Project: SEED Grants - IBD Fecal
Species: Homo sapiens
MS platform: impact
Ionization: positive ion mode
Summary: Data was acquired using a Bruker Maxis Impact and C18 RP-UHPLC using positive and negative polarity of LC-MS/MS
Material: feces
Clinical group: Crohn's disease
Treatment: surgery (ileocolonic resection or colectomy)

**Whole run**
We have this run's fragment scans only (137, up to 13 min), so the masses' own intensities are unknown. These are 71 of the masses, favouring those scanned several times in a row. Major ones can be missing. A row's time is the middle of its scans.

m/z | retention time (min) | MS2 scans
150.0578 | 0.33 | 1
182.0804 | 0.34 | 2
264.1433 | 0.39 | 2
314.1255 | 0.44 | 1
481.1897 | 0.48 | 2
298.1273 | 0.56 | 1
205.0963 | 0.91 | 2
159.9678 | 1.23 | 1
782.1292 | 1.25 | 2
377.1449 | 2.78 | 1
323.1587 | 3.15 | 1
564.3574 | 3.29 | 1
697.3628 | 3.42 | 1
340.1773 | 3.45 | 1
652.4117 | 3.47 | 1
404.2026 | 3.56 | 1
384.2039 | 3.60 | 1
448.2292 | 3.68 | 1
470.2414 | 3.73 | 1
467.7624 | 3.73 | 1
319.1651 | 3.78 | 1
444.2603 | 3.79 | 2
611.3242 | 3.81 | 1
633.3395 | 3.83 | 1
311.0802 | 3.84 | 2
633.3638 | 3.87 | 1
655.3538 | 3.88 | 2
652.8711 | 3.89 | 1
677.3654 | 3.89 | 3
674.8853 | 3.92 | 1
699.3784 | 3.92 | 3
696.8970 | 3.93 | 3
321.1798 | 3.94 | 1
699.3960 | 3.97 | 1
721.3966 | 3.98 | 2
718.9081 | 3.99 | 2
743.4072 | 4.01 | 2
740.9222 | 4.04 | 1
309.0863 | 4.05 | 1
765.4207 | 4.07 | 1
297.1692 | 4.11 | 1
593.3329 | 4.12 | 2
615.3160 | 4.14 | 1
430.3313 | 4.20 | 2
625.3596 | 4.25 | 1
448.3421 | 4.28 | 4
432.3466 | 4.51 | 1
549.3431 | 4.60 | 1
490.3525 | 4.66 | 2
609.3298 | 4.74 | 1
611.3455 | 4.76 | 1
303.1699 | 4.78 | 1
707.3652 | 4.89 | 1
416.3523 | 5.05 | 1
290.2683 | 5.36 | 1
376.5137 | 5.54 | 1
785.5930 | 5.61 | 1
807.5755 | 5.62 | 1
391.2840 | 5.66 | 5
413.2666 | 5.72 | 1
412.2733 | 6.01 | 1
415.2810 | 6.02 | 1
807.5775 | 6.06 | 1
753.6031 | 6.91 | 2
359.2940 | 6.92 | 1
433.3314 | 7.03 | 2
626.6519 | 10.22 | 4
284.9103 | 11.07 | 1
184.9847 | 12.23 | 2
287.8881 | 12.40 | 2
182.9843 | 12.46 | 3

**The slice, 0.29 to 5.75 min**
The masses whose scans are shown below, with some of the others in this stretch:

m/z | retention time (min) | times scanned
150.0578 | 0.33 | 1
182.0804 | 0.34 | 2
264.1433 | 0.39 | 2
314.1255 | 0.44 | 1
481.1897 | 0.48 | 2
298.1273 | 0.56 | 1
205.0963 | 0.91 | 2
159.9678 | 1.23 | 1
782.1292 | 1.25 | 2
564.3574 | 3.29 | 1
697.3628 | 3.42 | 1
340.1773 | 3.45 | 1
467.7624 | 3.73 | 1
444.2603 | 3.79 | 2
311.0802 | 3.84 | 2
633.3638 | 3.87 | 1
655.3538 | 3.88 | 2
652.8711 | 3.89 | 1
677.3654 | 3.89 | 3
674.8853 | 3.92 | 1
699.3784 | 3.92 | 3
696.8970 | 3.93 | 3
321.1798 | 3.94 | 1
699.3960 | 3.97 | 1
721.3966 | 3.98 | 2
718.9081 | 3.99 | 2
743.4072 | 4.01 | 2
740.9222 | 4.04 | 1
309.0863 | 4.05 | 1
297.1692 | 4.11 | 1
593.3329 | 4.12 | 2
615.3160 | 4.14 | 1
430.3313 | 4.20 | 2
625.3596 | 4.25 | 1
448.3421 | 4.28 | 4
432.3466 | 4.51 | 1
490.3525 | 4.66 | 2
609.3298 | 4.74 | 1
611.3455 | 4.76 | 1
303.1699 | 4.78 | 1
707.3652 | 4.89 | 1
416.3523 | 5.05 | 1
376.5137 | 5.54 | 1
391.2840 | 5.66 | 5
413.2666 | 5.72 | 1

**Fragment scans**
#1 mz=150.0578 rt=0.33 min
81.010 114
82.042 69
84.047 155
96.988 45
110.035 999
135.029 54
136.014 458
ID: Ion formula probably C5H12NO2S+. Much of the strong signal is not assigned to this ion.

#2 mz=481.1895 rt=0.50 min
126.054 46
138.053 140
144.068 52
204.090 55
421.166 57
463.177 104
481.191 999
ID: Likely formula C18H34O13 ([M+Na]+, ion C18H34NaO13+). This scan alone may not settle the call. (p = 0.71).
Peak formulas, by exact mass:
421.166 = C16H30NaO11+ loss of C2H4O2
463.177 = C18H32NaO12+ loss of H2O
481.191 = C18H34NaO13+ (precursor)

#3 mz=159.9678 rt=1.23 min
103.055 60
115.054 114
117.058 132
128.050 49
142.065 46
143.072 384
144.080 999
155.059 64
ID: Unknown.

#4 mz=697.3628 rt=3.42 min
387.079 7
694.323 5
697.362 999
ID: Ion formula probably C30H58NaO16+. Another ion of the same compound would help confirm this.

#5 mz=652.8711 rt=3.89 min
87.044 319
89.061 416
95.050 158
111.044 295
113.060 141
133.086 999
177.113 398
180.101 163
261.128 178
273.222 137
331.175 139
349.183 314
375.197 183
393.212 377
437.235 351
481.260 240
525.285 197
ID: By mass alone: 133.086 C6H13O3+, 113.060 C6H9O2+, 111.044 C6H7O2+, 95.050 C6H7O+, 87.044 C4H7O2+.

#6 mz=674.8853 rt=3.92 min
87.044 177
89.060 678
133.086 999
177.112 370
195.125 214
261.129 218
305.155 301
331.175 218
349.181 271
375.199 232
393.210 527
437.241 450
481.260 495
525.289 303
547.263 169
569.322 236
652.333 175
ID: By mass alone: 133.086 C6H13O3+, 89.060 C4H9O2+, 87.044 C4H7O2+.

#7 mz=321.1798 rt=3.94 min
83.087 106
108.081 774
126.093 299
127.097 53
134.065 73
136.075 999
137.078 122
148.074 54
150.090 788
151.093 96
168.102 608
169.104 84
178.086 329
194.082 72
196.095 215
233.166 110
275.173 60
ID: Likely formula C17H24N2O4 ([M+H]+, ion C17H25N2O4+). This scan alone may not settle the call. (p = 0.86).
Peak formulas, by exact mass:
108.081 = C7H10N+
136.075 = C8H10NO+
148.074 = C9H10NO+
150.090 = C9H12NO+
168.102 = C9H14NO2+
178.086 = C10H12NO2+
196.095 = C10H14NO3+
233.166 = C14H21N2O+ loss of C3H4O3
275.173 = C16H23N2O2+ loss of CH2O2

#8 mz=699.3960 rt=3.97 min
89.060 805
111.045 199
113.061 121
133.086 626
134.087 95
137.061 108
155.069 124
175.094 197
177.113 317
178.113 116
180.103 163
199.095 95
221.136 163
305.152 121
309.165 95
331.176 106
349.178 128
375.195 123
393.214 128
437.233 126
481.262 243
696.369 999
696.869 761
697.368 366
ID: By mass alone: 113.061 C6H9O2+, 111.045 C6H7O2+, 89.060 C4H9O2+.

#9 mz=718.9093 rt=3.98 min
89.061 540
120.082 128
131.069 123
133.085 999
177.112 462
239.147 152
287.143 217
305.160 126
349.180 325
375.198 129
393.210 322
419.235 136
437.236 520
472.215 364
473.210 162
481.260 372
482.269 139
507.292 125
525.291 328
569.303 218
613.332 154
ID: By mass alone: 120.082 C8H10N+, 89.061 C4H9O2+.

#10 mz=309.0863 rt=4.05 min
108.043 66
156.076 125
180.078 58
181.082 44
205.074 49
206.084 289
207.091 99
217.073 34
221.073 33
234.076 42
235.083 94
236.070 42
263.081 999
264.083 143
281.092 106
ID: [M+H]+ of C17H12N2O4, probably Flazin, O=C(O)c1cc2c([nH]c3ccccc32)c(-c2ccc(CO)o2)n1. (p = 0.80).
Peak formulas, by exact mass:
108.043 = C6H6NO+
205.074 = C14H9N2+
206.084 = C14H10N2+•
207.091 = C14H11N2+
236.070 = C15H10NO2+ loss of C2H3NO2
263.081 = C16H11N2O2+ loss of CH2O2
281.092 = C16H13N2O3+ loss of CO
Chance of each structure for C17H12N2O4 [M+H]+:
Flazin, O=C(O)c1cc2c([nH]c3ccccc32)c(-c2ccc(CO)o2)n1: 0.80
not listed: 0.20

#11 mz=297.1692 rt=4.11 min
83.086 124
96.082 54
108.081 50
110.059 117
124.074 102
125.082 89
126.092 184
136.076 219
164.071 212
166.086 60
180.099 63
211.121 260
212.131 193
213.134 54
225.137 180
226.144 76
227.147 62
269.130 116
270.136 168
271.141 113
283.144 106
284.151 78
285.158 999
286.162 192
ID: By mass alone: 126.092 C7H12NO+, 83.086 C6H11+.

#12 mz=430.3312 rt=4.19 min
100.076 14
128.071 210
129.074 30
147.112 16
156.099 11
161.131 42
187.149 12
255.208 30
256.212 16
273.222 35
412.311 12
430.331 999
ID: Likely formula C27H43NO3 ([M+H]+, ion C27H44NO3+). (p = 0.86). Class: Steroids and steroid derivatives.
Peak formulas, by exact mass:
100.076 = C5H10NO+
128.071 = C6H10NO2+
161.131 = C12H17+
273.222 = C19H29O+
430.331 = C27H44NO3+ (precursor)

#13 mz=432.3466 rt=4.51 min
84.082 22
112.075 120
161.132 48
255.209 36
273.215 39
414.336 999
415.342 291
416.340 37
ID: Tentatively CC1CNC2C(C)C3C(CC4C5CCC6CC(O)CCC6(C)C5CCC43C)OC2(O)C1 or a related isomer (C27H45NO3, [M+H]+). (p = 0.51). Class: Steroids and steroid derivatives.
Peak formulas, by exact mass:
112.075 = C6H10NO+
161.132 = C12H17+
414.336 = C27H44NO2+ loss of H2O
Chance of each structure for C27H45NO3 [M+H]+:
CC1CNC2C(C)C3C(CC4C5CCC6CC(O)CCC6(C)C5CCC43C)OC2(O)C1: 0.35
CC1CNC2(CC1O)OC1CC3C4CCC5CC(O)CCC5(C)C4CCC3(C)C1C2C: 0.06
Peimine, CC1CCC2N(C1)CC1C3CC4C(CC(O)C5CC(O)CCC54C)C3CCC1C2(C)O: 0.03
not listed: 0.56

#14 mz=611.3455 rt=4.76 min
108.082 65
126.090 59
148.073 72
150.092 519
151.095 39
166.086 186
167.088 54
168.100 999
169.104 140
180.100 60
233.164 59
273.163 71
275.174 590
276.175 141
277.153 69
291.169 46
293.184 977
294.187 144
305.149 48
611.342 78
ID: Ion formula probably C33H47N4O7+. (p = 0.85).
Peak formulas, by exact mass:
126.090 = C7H12NO+
166.086 = C9H12NO2+
233.164 = C14H21N2O+
273.163 = C21H21+
275.174 = C16H23N2O2+
277.153 = C15H21N2O3+
291.169 = C16H23N2O3+
293.184 = C16H25N2O3+
305.149 = C16H21N2O4+
611.342 = C33H47N4O7+ (precursor)

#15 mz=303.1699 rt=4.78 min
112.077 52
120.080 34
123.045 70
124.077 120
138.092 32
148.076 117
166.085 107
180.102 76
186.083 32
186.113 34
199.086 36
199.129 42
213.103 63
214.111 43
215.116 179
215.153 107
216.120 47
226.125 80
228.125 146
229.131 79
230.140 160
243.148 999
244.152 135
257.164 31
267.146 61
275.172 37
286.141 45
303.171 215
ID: Tentatively CCC1=C(C)C(=O)NC1=Cc1[nH]c(C)c(CCC(=O)O)c1C or a related isomer (C17H22N2O3, [M+H]+). (p = 0.51).
Peak formulas, by exact mass:
148.076 = C9H10NO+
166.085 = C9H12NO2+
180.102 = C10H14NO2+
213.103 = C13H13N2O+ loss of C4H10O2
215.116 = C13H15N2O+ loss of C4H8O2
215.153 = C14H19N2+ loss of C3H4O3
228.125 = C14H16N2O+•
229.131 = C14H17N2O+ loss of C3H6O2
230.140 = C14H18N2O+•
243.148 = C15H19N2O+ loss of C2H4O2
286.141 = C17H20NO3+ loss of NH3
303.171 = C17H23N2O3+ (precursor)
Chance of each structure for C17H22N2O3 [M+H]+:
CCC1=C(C)C(=O)NC1=Cc1[nH]c(C)c(CCC(=O)O)c1C: 0.20
CCC1=C(CC)C(=Cc2[nH]cc(CCC(=O)O)c2C)NC1=O: 0.04
CCC1=C(C)C(=O)NC1=Cc1cc(C)c(CCCC(=O)O)[nH]1: 0.03
not listed: 0.73

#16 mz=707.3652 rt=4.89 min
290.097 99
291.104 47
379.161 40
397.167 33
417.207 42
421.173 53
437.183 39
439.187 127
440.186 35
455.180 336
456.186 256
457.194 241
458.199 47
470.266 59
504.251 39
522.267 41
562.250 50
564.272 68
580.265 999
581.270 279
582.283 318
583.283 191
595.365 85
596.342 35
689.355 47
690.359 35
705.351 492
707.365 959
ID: Tentative formulas, best first: C38H51N4O9+ 0.10.

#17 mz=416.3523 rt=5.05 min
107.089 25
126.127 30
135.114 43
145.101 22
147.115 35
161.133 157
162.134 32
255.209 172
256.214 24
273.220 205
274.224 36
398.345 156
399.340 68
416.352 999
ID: Tentatively Tomatidine, CC1CCC2(NC1)OC1CC3C4CCC5CC(O)CCC5(C)C4CCC3(C)C1C2C (C27H45NO2, [M+H]+). This scan alone may not settle the call. (p = 0.58).
Peak formulas, by exact mass:
126.127 = C8H16N+
145.101 = C11H13+
161.133 = C12H17+
255.209 = C19H27+
273.220 = C19H29O+
416.352 = C27H46NO2+ (precursor)
Chance of each structure for C27H45NO2 [M+H]+:
Tomatidine, CC1CCC2(NC1)OC1CC3C4CCC5CC(O)CCC5(C)C4CCC3(C)C1C2C: 0.58
CC1=C(CCC(C)CN)OC2CC3C4CCC5CC(O)CCC5(C)C4CCC3(C)C12: 0.03
not listed: 0.39

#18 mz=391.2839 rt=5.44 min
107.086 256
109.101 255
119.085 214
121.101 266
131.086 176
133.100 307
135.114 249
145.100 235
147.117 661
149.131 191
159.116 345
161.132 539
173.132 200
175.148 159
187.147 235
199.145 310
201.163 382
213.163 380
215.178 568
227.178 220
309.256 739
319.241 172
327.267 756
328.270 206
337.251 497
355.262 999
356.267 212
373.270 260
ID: 12-Ketolithocholic acid, C24H38O4, [M+H]+, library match (level 2). SMILES CC(CCC(=O)O)C1CCC2C3CCC4CC(O)CCC4(C)C3CC(=O)C12C.
Peak formulas, by exact mass:
107.086 = C8H11+
109.101 = C8H13+
119.085 = C9H11+
121.101 = C9H13+
131.086 = C10H11+
133.100 = C10H13+
145.100 = C11H13+
147.117 = C11H15+
149.131 = C11H17+
159.116 = C12H15+
161.132 = C12H17+
173.132 = C13H17+
175.148 = C13H19+
187.147 = C14H19+
201.163 = C15H21+
213.163 = C16H21+
215.178 = C16H23+
227.178 = C17H23+
309.256 = C23H33+
319.241 = C24H31+
327.267 = C23H35O+ loss of CH2O2 + H2O
337.251 = C24H33O+ loss of 3 H2O
355.262 = C24H35O2+ loss of 2 H2O

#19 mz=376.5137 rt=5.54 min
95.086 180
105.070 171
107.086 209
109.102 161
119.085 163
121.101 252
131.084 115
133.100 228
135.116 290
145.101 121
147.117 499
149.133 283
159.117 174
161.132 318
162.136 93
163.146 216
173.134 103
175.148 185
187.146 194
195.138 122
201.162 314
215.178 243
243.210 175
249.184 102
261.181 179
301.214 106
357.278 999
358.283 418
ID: By mass alone: 161.132 C12H17+, 159.117 C12H15+, 149.133 C11H17+, 147.117 C11H15+, 145.101 C11H13+, 135.116 C10H15+, 133.100 C10H13+, 121.101 C9H13+, 119.085 C9H11+, 107.086 C8H11+, 105.070 C8H9+.

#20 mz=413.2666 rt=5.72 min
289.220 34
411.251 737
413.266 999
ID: This mass peaks at the same time as that of scan 18, and together they fit one molecule, C24H38O4, as [M+H]+ there and [M+Na]+ here. That would make the ion C24H38NaO4+.

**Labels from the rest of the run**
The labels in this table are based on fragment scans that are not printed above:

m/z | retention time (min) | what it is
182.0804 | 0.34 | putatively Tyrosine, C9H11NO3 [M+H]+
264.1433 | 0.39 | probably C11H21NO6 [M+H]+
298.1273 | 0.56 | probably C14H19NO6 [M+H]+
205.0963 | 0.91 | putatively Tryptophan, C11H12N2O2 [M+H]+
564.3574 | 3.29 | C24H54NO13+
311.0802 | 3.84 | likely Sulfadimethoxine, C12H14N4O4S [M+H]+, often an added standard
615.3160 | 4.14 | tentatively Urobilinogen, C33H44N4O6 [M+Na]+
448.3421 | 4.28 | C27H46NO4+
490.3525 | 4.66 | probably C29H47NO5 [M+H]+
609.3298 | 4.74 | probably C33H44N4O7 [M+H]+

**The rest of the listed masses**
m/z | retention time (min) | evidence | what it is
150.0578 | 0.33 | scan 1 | tentatively C5H12NO2S+ (the spectrum may be mixed)
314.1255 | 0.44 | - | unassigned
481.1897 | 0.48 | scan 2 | probably C18H34O13 [M+Na]+
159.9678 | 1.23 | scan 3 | unassigned
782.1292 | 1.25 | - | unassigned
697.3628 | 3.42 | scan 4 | tentatively C30H58NaO16+
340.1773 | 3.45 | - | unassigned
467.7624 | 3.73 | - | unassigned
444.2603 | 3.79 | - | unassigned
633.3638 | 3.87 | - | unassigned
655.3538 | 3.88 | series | likely an ethoxylated polymer, one of a series with steps of C2H4O
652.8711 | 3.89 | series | likely an ethoxylated polymer, one of a series with steps of C2H4O
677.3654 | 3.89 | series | likely an ethoxylated polymer, one of a series with steps of C2H4O
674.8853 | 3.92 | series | likely an ethoxylated polymer, one of a series with steps of C2H4O
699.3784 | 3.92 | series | likely an ethoxylated polymer, one of a series with steps of C2H4O
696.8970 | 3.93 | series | likely an ethoxylated polymer, one of a series with steps of C2H4O
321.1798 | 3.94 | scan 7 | probably C17H24N2O4 [M+H]+
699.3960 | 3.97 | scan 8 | unassigned
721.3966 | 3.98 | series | likely an ethoxylated polymer, one of a series with steps of C2H4O
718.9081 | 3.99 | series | likely an ethoxylated polymer, one of a series with steps of C2H4O
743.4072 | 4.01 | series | likely an ethoxylated polymer, one of a series with steps of C2H4O
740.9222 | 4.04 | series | likely an ethoxylated polymer, one of a series with steps of C2H4O
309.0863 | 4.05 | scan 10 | likely Flazin, C17H12N2O4 [M+H]+
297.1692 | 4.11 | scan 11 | unassigned
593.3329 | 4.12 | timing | probably [M+H]+ of the molecule that gives 615.3160 (tentatively Urobilinogen)
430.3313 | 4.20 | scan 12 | probably C27H43NO3 [M+H]+
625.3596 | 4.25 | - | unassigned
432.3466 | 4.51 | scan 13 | tentatively CC1CNC2C(C)C3C(CC4C5CCC6CC(O)CCC6(C)C5CCC43C)OC2(O)C1 or an isomer, C27H45NO3 [M+H]+
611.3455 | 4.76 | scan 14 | tentatively C33H47N4O7+
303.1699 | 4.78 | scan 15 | tentatively CCC1=C(C)C(=O)NC1=Cc1[nH]c(C)c(CCC(=O)O)c1C or an isomer, C17H22N2O3 [M+H]+
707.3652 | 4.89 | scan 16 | unassigned
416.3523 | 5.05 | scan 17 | tentatively Tomatidine, C27H45NO2 [M+H]+
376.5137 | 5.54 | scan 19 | unassigned
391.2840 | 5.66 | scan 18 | putatively 12-Ketolithocholic acid, C24H38O4 [M+H]+
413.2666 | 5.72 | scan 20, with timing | probably [M+Na]+ of the molecule that gives 391.2840 (putatively 12-Ketolithocholic acid)

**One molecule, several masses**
- At 4.14 min, 2 masses probably come from one molecule, tentatively Urobilinogen (C33H44N4O6): 615.3160 [M+Na]+ and 593.3329 [M+H]+.
- At 5.66 min, 2 masses probably come from one molecule, putatively 12-Ketolithocholic acid (C24H38O4): 391.2840 [M+H]+ and 413.2666 [M+Na]+.